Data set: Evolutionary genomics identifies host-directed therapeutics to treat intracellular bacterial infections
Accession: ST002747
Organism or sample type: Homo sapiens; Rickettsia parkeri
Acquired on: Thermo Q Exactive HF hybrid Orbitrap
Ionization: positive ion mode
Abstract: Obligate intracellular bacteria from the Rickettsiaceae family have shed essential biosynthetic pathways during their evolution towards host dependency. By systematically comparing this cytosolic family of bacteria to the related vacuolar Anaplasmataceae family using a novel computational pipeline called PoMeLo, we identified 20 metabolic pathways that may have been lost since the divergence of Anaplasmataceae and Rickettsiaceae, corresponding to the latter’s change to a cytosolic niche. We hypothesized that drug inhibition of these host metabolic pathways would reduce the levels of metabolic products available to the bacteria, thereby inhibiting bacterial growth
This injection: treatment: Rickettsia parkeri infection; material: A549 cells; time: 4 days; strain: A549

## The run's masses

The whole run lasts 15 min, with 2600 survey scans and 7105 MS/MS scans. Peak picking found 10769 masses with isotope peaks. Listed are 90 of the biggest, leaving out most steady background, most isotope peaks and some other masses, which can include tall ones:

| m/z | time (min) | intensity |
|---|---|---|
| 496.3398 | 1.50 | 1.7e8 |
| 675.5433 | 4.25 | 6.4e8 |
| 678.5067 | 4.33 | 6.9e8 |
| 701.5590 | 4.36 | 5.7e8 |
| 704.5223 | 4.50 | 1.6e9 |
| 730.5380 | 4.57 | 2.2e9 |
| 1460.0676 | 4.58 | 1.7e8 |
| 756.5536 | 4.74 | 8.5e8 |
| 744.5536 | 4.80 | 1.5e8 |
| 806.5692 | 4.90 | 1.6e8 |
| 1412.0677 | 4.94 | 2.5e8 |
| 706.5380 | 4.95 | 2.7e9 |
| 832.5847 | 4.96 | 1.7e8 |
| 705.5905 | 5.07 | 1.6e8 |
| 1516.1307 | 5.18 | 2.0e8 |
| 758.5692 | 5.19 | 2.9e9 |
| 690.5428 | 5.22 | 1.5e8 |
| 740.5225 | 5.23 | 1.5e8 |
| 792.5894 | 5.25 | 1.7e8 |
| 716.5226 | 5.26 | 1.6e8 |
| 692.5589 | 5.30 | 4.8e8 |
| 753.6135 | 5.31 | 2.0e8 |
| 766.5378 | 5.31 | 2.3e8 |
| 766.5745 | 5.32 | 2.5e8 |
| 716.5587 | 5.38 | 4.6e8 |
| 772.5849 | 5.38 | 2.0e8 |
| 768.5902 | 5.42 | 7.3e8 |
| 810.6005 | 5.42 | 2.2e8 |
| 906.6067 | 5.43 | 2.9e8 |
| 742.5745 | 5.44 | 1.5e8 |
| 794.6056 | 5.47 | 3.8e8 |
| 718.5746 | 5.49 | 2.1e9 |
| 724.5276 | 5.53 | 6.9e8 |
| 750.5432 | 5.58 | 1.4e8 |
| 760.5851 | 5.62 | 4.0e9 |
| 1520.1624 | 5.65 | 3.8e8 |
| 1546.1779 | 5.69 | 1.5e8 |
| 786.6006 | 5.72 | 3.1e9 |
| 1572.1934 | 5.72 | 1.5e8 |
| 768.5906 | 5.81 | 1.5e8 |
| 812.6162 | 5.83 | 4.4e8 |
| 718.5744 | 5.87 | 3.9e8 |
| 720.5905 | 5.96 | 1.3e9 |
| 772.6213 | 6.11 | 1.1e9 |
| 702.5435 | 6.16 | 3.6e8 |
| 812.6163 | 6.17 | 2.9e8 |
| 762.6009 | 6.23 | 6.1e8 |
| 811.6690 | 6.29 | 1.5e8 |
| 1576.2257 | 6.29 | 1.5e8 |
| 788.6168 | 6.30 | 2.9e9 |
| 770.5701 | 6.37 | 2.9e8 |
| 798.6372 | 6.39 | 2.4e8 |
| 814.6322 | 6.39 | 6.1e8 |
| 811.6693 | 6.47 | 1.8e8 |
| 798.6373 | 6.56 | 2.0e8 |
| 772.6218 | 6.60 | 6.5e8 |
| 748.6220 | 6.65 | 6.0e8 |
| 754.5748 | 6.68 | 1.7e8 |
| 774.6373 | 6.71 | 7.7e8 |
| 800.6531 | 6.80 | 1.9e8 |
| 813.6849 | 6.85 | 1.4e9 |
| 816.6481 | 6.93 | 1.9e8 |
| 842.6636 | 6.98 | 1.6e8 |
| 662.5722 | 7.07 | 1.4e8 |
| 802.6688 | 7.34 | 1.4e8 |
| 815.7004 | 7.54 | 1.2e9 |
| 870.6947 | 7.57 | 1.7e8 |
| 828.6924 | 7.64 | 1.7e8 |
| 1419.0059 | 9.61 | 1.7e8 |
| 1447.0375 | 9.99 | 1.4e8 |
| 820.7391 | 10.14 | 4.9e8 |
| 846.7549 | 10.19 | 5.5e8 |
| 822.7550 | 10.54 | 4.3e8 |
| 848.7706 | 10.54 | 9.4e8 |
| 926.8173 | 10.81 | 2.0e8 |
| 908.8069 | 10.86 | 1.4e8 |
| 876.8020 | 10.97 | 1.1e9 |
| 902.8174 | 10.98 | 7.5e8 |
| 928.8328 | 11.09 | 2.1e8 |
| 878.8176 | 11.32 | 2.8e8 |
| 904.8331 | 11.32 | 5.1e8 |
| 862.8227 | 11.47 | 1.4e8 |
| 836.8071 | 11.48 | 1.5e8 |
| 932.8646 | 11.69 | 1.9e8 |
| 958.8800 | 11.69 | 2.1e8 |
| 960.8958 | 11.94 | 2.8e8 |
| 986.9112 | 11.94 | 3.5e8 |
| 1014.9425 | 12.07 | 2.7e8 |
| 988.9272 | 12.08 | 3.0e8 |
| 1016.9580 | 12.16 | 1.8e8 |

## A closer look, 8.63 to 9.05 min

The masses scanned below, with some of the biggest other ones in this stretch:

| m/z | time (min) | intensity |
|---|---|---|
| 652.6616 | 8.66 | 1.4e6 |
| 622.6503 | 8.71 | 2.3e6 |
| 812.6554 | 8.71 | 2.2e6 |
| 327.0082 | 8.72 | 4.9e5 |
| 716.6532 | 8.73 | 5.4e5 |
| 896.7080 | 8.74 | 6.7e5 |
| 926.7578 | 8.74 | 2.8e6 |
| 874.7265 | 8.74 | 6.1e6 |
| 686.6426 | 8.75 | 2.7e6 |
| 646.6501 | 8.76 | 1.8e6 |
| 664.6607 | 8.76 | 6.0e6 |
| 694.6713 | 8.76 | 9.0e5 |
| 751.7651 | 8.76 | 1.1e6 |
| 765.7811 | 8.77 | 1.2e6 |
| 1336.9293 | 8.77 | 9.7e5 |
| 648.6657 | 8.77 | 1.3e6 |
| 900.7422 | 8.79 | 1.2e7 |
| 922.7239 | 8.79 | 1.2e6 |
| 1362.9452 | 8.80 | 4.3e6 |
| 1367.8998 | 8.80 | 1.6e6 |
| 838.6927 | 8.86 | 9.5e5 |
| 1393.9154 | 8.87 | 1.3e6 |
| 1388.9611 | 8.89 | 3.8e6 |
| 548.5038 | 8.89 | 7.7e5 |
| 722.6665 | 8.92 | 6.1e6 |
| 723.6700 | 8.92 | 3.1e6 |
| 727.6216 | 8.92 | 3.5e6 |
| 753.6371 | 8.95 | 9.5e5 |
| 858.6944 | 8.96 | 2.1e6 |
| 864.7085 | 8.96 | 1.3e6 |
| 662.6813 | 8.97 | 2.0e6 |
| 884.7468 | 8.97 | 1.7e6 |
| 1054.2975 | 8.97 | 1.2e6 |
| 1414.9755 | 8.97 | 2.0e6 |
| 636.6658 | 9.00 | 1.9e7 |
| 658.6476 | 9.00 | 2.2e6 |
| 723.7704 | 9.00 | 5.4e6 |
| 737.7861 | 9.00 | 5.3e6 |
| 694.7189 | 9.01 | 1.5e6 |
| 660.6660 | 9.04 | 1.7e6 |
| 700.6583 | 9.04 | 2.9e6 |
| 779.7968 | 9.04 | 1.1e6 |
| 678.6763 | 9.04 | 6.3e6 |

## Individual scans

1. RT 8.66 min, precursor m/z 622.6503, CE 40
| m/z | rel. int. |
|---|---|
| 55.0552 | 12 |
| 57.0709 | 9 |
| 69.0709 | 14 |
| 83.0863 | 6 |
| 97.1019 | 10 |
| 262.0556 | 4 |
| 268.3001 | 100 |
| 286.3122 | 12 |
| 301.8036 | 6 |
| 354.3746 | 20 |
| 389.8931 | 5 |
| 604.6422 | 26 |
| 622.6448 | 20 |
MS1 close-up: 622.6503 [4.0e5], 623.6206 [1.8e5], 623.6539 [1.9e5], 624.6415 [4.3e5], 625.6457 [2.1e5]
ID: Likely formula C41H83NO2 ([M+H]+, ion C41H84NO2+).

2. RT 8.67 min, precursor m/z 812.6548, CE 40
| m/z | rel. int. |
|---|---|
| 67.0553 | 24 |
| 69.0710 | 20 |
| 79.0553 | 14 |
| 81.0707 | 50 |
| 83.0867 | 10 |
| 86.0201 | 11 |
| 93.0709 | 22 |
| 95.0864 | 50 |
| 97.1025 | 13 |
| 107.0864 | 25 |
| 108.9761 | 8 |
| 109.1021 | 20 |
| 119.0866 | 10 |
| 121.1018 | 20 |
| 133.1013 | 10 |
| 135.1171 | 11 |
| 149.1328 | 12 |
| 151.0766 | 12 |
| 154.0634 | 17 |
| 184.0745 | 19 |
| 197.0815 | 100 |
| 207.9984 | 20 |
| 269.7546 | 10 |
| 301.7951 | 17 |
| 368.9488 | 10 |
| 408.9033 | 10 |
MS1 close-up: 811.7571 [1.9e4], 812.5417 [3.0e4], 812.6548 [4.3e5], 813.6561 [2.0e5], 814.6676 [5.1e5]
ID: Low-mass fragments fit 151.0766 C9H11O2+, 121.1018 C9H13+, 119.0866 C9H11+, 109.1021 C8H13+, 107.0864 C8H11+, 95.0864 C7H11+, 93.0709 C7H9+, 81.0707 C6H9+.

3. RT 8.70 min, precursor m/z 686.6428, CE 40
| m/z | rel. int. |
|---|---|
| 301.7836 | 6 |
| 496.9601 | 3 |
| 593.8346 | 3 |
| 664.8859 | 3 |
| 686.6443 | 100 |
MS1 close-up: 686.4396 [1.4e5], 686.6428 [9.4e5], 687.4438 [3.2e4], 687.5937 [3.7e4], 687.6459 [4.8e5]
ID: The ion is C43H85NNaO3+. Another ion of the same compound would help confirm this.

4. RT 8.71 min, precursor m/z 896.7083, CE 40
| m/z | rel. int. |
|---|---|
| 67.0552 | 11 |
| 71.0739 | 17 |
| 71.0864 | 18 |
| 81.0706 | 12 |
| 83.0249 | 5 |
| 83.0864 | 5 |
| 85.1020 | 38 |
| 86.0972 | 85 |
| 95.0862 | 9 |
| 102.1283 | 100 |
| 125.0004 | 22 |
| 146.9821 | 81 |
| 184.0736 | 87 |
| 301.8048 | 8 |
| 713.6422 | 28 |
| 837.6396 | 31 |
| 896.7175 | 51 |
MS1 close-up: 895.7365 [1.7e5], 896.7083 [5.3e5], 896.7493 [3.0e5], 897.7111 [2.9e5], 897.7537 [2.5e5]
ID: Probably PC 42:0, C50H100NO8P, as [M+Na]+. (p = 0.80).
Peaks: 67.0552 C5H7+ | 71.0864 C5H11+ | 81.0706 C6H9+ | 83.0864 C6H11+ | 85.1020 C6H13+ | 86.0972 C5H12N+ | 95.0862 C7H11+ | 102.1283 C6H16N+ | 146.9821 C2H5NaO4P+ | 837.6396 C47H91NaO8P+ (loss of C3H9N) | 896.7175 C50H100NNaO8P+ (precursor)

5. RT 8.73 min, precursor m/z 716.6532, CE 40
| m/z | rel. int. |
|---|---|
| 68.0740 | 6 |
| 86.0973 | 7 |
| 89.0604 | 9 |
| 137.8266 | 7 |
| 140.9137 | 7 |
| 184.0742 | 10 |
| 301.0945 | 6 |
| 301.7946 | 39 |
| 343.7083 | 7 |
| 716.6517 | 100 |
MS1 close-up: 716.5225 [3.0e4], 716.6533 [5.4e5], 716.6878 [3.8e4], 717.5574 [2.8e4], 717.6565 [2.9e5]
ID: Low-mass fragments fit 89.0604 C4H9O2+, 86.0973 C5H12N+.

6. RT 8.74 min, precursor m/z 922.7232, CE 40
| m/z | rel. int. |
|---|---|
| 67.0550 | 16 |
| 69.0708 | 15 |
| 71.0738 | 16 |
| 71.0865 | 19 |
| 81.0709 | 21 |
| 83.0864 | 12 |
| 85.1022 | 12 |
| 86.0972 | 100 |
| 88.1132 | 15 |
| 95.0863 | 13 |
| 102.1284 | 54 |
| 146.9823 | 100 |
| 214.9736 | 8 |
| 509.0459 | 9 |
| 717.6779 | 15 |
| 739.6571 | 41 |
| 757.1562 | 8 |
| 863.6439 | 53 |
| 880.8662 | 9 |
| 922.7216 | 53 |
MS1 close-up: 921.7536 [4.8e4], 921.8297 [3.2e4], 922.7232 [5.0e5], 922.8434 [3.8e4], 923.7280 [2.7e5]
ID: Low-mass fragments fit 102.1284 C6H16N+, 95.0863 C7H11+, 86.0972 C5H12N+, 85.1022 C6H13+, 83.0864 C6H11+, 81.0709 C6H9+, 69.0708 C5H9+, 67.0550 C5H7+.

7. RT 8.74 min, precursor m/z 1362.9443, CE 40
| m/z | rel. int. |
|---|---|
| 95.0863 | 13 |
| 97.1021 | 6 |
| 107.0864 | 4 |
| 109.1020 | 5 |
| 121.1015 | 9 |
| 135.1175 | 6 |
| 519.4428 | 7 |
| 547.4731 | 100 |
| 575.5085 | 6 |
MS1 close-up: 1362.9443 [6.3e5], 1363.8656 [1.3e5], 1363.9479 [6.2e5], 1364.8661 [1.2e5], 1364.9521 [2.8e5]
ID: Low-mass fragments fit 135.1175 C10H15+, 121.1015 C9H13+, 97.1021 C7H13+, 95.0863 C7H11+.

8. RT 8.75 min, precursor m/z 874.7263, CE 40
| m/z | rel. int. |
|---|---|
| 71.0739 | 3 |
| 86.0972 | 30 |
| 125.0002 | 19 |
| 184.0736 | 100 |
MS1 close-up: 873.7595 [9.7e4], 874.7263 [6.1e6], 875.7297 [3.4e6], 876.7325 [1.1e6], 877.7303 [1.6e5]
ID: Elutes with scan 4, and the two masses fit one molecule, C50H100NO8P, as [M+Na]+ there and [M+H]+ here. PC 42:0, C50H100NO8P, [M+H]+; phosphatidylcholine by its class-specific fragments.
Peaks: 86.0972 C5H12N+ | 125.0002 C2H6O4P+ | 184.0736 C5H15NO4P+

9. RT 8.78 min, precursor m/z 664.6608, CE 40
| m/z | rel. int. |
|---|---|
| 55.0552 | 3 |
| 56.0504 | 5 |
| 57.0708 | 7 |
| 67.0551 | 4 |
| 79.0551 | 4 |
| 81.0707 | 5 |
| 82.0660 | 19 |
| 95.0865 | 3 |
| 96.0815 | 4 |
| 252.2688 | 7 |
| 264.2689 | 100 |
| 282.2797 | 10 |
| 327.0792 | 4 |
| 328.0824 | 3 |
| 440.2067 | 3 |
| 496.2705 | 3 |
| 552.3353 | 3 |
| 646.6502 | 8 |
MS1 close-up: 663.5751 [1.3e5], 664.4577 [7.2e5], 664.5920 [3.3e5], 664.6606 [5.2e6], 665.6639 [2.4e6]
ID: [M+H]+ of Cer 18:1;O2/25:0, C43H85NO3 (rule-based lipid annotation).
Peaks: 56.0504 C3H6N+ | 57.0708 C4H9+ | 67.0551 C5H7+ | 79.0551 C6H7+ | 81.0707 C6H9+ | 82.0660 C5H8N+ | 96.0815 C6H10N+

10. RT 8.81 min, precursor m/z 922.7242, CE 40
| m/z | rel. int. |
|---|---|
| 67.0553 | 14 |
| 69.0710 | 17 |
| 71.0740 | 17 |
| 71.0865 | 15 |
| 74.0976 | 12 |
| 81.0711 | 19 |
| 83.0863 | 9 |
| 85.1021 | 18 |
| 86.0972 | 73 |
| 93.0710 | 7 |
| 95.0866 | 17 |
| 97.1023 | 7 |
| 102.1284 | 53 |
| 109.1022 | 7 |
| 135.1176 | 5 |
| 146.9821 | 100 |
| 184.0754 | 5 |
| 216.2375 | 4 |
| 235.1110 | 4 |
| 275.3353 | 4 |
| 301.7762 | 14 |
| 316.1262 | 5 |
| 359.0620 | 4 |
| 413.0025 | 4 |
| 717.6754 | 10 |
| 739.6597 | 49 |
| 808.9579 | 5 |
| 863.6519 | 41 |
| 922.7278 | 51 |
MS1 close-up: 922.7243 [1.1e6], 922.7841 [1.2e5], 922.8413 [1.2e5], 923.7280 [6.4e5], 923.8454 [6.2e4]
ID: Probably PC 44:1, C52H102NO8P, as [M+Na]+. (p = 0.80).
Peaks: 67.0553 C5H7+ | 69.0710 C5H9+ | 71.0865 C5H11+ | 74.0976 C4H12N+ | 81.0711 C6H9+ | 83.0863 C6H11+ | 85.1021 C6H13+ | 86.0972 C5H12N+ | 93.0710 C7H9+ | 95.0866 C7H11+ | 97.1023 C7H13+ | 102.1284 C6H16N+ | 109.1022 C8H13+ | 135.1176 C10H15+ | 146.9821 C2H5NaO4P+ | 717.6754 C45H90NaO4+ | 922.7278 C52H102NNaO8P+ (precursor)

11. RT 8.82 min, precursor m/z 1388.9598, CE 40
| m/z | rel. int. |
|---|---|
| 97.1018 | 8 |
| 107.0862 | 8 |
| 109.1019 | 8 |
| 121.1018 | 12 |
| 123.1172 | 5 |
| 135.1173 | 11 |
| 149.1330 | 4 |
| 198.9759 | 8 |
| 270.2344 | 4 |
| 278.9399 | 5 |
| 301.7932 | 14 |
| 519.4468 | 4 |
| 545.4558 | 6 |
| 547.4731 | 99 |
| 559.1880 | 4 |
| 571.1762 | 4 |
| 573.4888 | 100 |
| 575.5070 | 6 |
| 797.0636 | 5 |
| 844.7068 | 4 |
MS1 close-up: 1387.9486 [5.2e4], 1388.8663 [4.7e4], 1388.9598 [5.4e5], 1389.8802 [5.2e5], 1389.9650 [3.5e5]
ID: Tentative composition C75H140NO17P2+. Another ion of the same compound would help confirm this. Some main peaks are unassigned, so the spectrum may be mixed.

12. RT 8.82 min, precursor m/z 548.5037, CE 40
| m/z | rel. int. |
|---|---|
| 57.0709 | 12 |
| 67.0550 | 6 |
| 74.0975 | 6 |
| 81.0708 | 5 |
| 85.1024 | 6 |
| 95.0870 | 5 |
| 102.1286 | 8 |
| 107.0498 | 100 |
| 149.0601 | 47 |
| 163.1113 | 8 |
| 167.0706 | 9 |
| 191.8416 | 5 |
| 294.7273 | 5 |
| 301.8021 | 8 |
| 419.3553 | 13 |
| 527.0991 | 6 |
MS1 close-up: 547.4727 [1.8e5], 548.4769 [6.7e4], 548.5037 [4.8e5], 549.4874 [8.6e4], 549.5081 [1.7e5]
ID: [M+NH4]+ of C35H62O3; probably Irganox 1076, CCCCCCCCCCCCCCCCCCOC(=O)CCc1cc(C(C)(C)C)c(O)c(C(C)(C)C)c1 or a near isomer. (p = 0.76).
Peaks: 57.0709 C4H9+ | 67.0550 C5H7+ | 81.0708 C6H9+ | 85.1024 C6H13+ | 95.0870 C7H11+ | 107.0498 C7H7O+ | 149.0601 C9H9O2+ | 167.0706 C9H11O3+ | 419.3553 C27H47O3+

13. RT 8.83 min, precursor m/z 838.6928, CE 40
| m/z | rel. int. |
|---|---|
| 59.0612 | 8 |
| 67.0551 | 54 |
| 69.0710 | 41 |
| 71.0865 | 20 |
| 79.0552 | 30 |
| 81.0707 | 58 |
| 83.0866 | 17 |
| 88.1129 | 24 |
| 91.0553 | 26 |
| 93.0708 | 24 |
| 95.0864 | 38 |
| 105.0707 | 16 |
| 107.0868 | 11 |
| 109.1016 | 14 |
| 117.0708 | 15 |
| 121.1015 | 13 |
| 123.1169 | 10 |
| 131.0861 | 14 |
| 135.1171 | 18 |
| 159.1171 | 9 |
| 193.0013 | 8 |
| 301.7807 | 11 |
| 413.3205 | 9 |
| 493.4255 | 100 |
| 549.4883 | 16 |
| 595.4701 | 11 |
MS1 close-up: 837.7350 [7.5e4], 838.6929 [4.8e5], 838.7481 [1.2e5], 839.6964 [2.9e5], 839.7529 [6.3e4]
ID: The ion is C53H92NO6+. (p = 0.98). Likely class: Glycerolipids.
Peaks: 67.0551 C5H7+ | 69.0710 C5H9+ | 71.0865 C5H11+ | 79.0552 C6H7+ | 81.0707 C6H9+ | 83.0866 C6H11+ | 91.0553 C7H7+ | 93.0708 C7H9+ | 95.0864 C7H11+ | 105.0707 C8H9+ | 107.0868 C8H11+ | 109.1016 C8H13+ | 117.0708 C9H9+ | 121.1015 C9H13+ | 123.1169 C9H15+ | 131.0861 C10H11+ | 135.1171 C10H15+ | 159.1171 C12H15+

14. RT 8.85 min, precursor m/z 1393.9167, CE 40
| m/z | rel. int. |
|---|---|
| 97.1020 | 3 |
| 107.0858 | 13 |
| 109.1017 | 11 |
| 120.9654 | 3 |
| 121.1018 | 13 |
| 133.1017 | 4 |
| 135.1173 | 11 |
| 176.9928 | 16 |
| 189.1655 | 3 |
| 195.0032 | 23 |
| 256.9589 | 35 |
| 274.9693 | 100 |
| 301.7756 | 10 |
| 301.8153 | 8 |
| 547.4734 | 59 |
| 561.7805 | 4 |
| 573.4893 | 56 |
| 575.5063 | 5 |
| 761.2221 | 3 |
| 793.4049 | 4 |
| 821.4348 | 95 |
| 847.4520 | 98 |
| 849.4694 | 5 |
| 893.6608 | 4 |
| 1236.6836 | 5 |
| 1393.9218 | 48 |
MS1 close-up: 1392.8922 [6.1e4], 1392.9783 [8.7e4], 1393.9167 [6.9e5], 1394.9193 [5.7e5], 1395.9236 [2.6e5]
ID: Tentatively the lipid CL 66:5 (C75H136O17P2, [M+Na]+). Some main peaks are unassigned, so the spectrum may be mixed.

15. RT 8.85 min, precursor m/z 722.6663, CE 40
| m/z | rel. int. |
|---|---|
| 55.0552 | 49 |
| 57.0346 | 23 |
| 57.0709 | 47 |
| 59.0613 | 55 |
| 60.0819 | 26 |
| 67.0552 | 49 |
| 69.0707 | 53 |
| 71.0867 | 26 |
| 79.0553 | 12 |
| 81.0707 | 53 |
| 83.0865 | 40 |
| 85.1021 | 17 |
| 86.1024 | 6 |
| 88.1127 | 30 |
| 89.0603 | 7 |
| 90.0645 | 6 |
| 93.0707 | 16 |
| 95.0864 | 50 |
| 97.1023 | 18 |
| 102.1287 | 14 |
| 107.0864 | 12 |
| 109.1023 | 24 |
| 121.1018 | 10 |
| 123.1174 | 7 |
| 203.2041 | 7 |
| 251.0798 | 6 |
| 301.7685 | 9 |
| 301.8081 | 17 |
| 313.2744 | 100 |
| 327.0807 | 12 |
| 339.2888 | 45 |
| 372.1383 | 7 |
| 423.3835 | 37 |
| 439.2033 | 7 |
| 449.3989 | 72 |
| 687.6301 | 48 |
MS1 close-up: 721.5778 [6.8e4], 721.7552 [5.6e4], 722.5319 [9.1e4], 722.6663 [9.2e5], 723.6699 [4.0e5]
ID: The ion is C45H88NO5+. (p = 0.95).
Peaks: 55.0552 C4H7+ | 57.0346 C3H5O+ | 57.0709 C4H9+ | 67.0552 C5H7+ | 69.0707 C5H9+ | 71.0867 C5H11+ | 79.0553 C6H7+ | 81.0707 C6H9+ | 83.0865 C6H11+ | 85.1021 C6H13+ | 93.0707 C7H9+ | 95.0864 C7H11+ | 97.1023 C7H13+ | 107.0864 C8H11+ | 109.1023 C8H13+ | 121.1018 C9H13+ | 123.1174 C9H15+

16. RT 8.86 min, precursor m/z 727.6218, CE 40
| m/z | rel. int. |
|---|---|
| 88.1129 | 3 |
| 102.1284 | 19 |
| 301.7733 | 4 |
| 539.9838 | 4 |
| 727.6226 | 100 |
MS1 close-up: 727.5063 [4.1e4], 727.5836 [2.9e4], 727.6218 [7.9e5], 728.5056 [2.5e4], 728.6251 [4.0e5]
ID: The ion is C45H84NaO5+. Another ion of the same compound would help confirm this.

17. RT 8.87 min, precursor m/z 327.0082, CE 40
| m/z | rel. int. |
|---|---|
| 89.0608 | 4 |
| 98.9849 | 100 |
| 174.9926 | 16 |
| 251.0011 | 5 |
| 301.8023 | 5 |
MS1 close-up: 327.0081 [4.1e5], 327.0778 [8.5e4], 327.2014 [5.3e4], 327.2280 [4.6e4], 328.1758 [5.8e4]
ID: Tentative composition C9H19Cl3O4P+.

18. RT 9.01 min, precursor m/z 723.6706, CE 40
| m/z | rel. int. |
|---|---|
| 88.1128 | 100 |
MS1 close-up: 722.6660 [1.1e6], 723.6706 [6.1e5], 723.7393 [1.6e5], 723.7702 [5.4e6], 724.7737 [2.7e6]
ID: The ion is C45H88NO5+. (p = 0.93) Likely class: Glycerolipids. What was isolated is the M+1 isotope of that ion. The spectrum may be mixed.

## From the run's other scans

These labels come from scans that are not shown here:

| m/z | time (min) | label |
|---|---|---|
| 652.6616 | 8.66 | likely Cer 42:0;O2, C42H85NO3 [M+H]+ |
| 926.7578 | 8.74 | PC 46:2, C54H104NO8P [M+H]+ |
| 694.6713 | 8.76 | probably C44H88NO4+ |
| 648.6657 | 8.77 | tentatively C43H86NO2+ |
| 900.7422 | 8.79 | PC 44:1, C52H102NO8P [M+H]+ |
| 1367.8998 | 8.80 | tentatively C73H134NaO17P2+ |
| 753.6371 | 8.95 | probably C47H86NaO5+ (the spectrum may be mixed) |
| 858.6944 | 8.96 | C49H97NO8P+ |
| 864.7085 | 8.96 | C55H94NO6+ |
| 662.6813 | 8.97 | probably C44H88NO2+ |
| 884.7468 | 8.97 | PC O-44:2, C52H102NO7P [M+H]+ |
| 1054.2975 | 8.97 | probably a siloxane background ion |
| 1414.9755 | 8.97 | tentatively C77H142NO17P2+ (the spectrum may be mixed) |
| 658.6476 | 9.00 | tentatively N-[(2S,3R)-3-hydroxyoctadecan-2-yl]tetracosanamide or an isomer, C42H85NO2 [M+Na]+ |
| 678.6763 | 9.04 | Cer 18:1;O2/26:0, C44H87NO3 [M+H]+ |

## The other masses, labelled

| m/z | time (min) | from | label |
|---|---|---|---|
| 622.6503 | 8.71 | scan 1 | probably C41H83NO2 [M+H]+ |
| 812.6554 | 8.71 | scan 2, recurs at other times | no label (perhaps background, or a peak's tail) |
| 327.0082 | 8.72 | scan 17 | tentatively C9H19Cl3O4P+ |
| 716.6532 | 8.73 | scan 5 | no label |
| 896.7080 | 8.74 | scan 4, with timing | probably [M+Na]+ of the molecule that gives 874.7265 (PC 42:0) |
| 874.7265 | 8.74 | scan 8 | PC 42:0, C50H100NO8P [M+H]+ |
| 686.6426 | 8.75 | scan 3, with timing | probably [M+Na]+ of the molecule that gives 664.6607 (Cer 18:1;O2/25:0) |
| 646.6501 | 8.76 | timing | probably [M+H-H2O]+ of the molecule that gives 664.6607 (Cer 18:1;O2/25:0) |
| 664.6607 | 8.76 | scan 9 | Cer 18:1;O2/25:0, C43H85NO3 [M+H]+ |
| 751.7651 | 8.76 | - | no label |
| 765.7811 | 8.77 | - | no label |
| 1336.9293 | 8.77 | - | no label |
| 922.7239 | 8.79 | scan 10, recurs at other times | likely PC 44:1, C52H102NO8P [M+Na]+ (perhaps background, or a peak's tail) |
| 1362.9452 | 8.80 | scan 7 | no label |
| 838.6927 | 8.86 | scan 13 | C53H92NO6+ |
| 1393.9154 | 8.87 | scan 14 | tentatively CL 66:5, C75H136O17P2 [M+Na]+ (the spectrum may be mixed) |
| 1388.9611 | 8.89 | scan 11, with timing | probably [M+NH4]+ of the molecule that gives 1393.9154 (tentatively CL 66:5) |
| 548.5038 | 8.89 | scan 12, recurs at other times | likely Irganox 1076 or an isomer, C35H62O3 [M+NH4]+, usually a lab contaminant (perhaps background, or a peak's tail) |
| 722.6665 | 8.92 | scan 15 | C45H88NO5+ |
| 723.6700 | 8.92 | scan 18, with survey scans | probably an isotope peak of 722.6665 |
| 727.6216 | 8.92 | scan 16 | probably C45H84NaO5+ |
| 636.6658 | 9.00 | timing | probably [M+H]+ of the molecule that gives 658.6476 (C42H85NO2) |
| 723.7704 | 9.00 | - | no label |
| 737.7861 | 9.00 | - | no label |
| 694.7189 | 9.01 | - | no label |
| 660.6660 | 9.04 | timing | probably [M+H-H2O]+ of the molecule that gives 678.6763 (Cer 18:1;O2/26:0) |
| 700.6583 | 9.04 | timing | probably [M+Na]+ of the molecule that gives 678.6763 (Cer 18:1;O2/26:0) |
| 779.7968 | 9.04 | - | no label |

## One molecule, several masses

- At 8.74 min, 2 masses probably come from one molecule, PC 42:0 (C50H100NO8P): 874.7265 [M+H]+ and 896.7080 [M+Na]+.
- At 8.76 min, 3 masses probably come from one molecule, Cer 18:1;O2/25:0 (C43H85NO3): 664.6607 [M+H]+, 686.6426 [M+Na]+ and 646.6501 [M+H-H2O]+.
- At 8.87 min, 2 masses probably come from one molecule, tentatively CL 66:5 (C75H136O17P2): 1393.9154 [M+Na]+ and 1388.9611 [M+NH4]+.
- At 9.00 min, 2 masses probably come from one molecule, tentatively N-[(2S,3R)-3-hydroxyoctadecan-2-yl]tetracosanamide or an isomer (C42H85NO2): 658.6476 [M+Na]+ and 636.6658 [M+H]+.
- At 9.04 min, 3 masses probably come from one molecule, Cer 18:1;O2/26:0 (C44H87NO3): 678.6763 [M+H]+, 700.6583 [M+Na]+ and 660.6660 [M+H-H2O]+.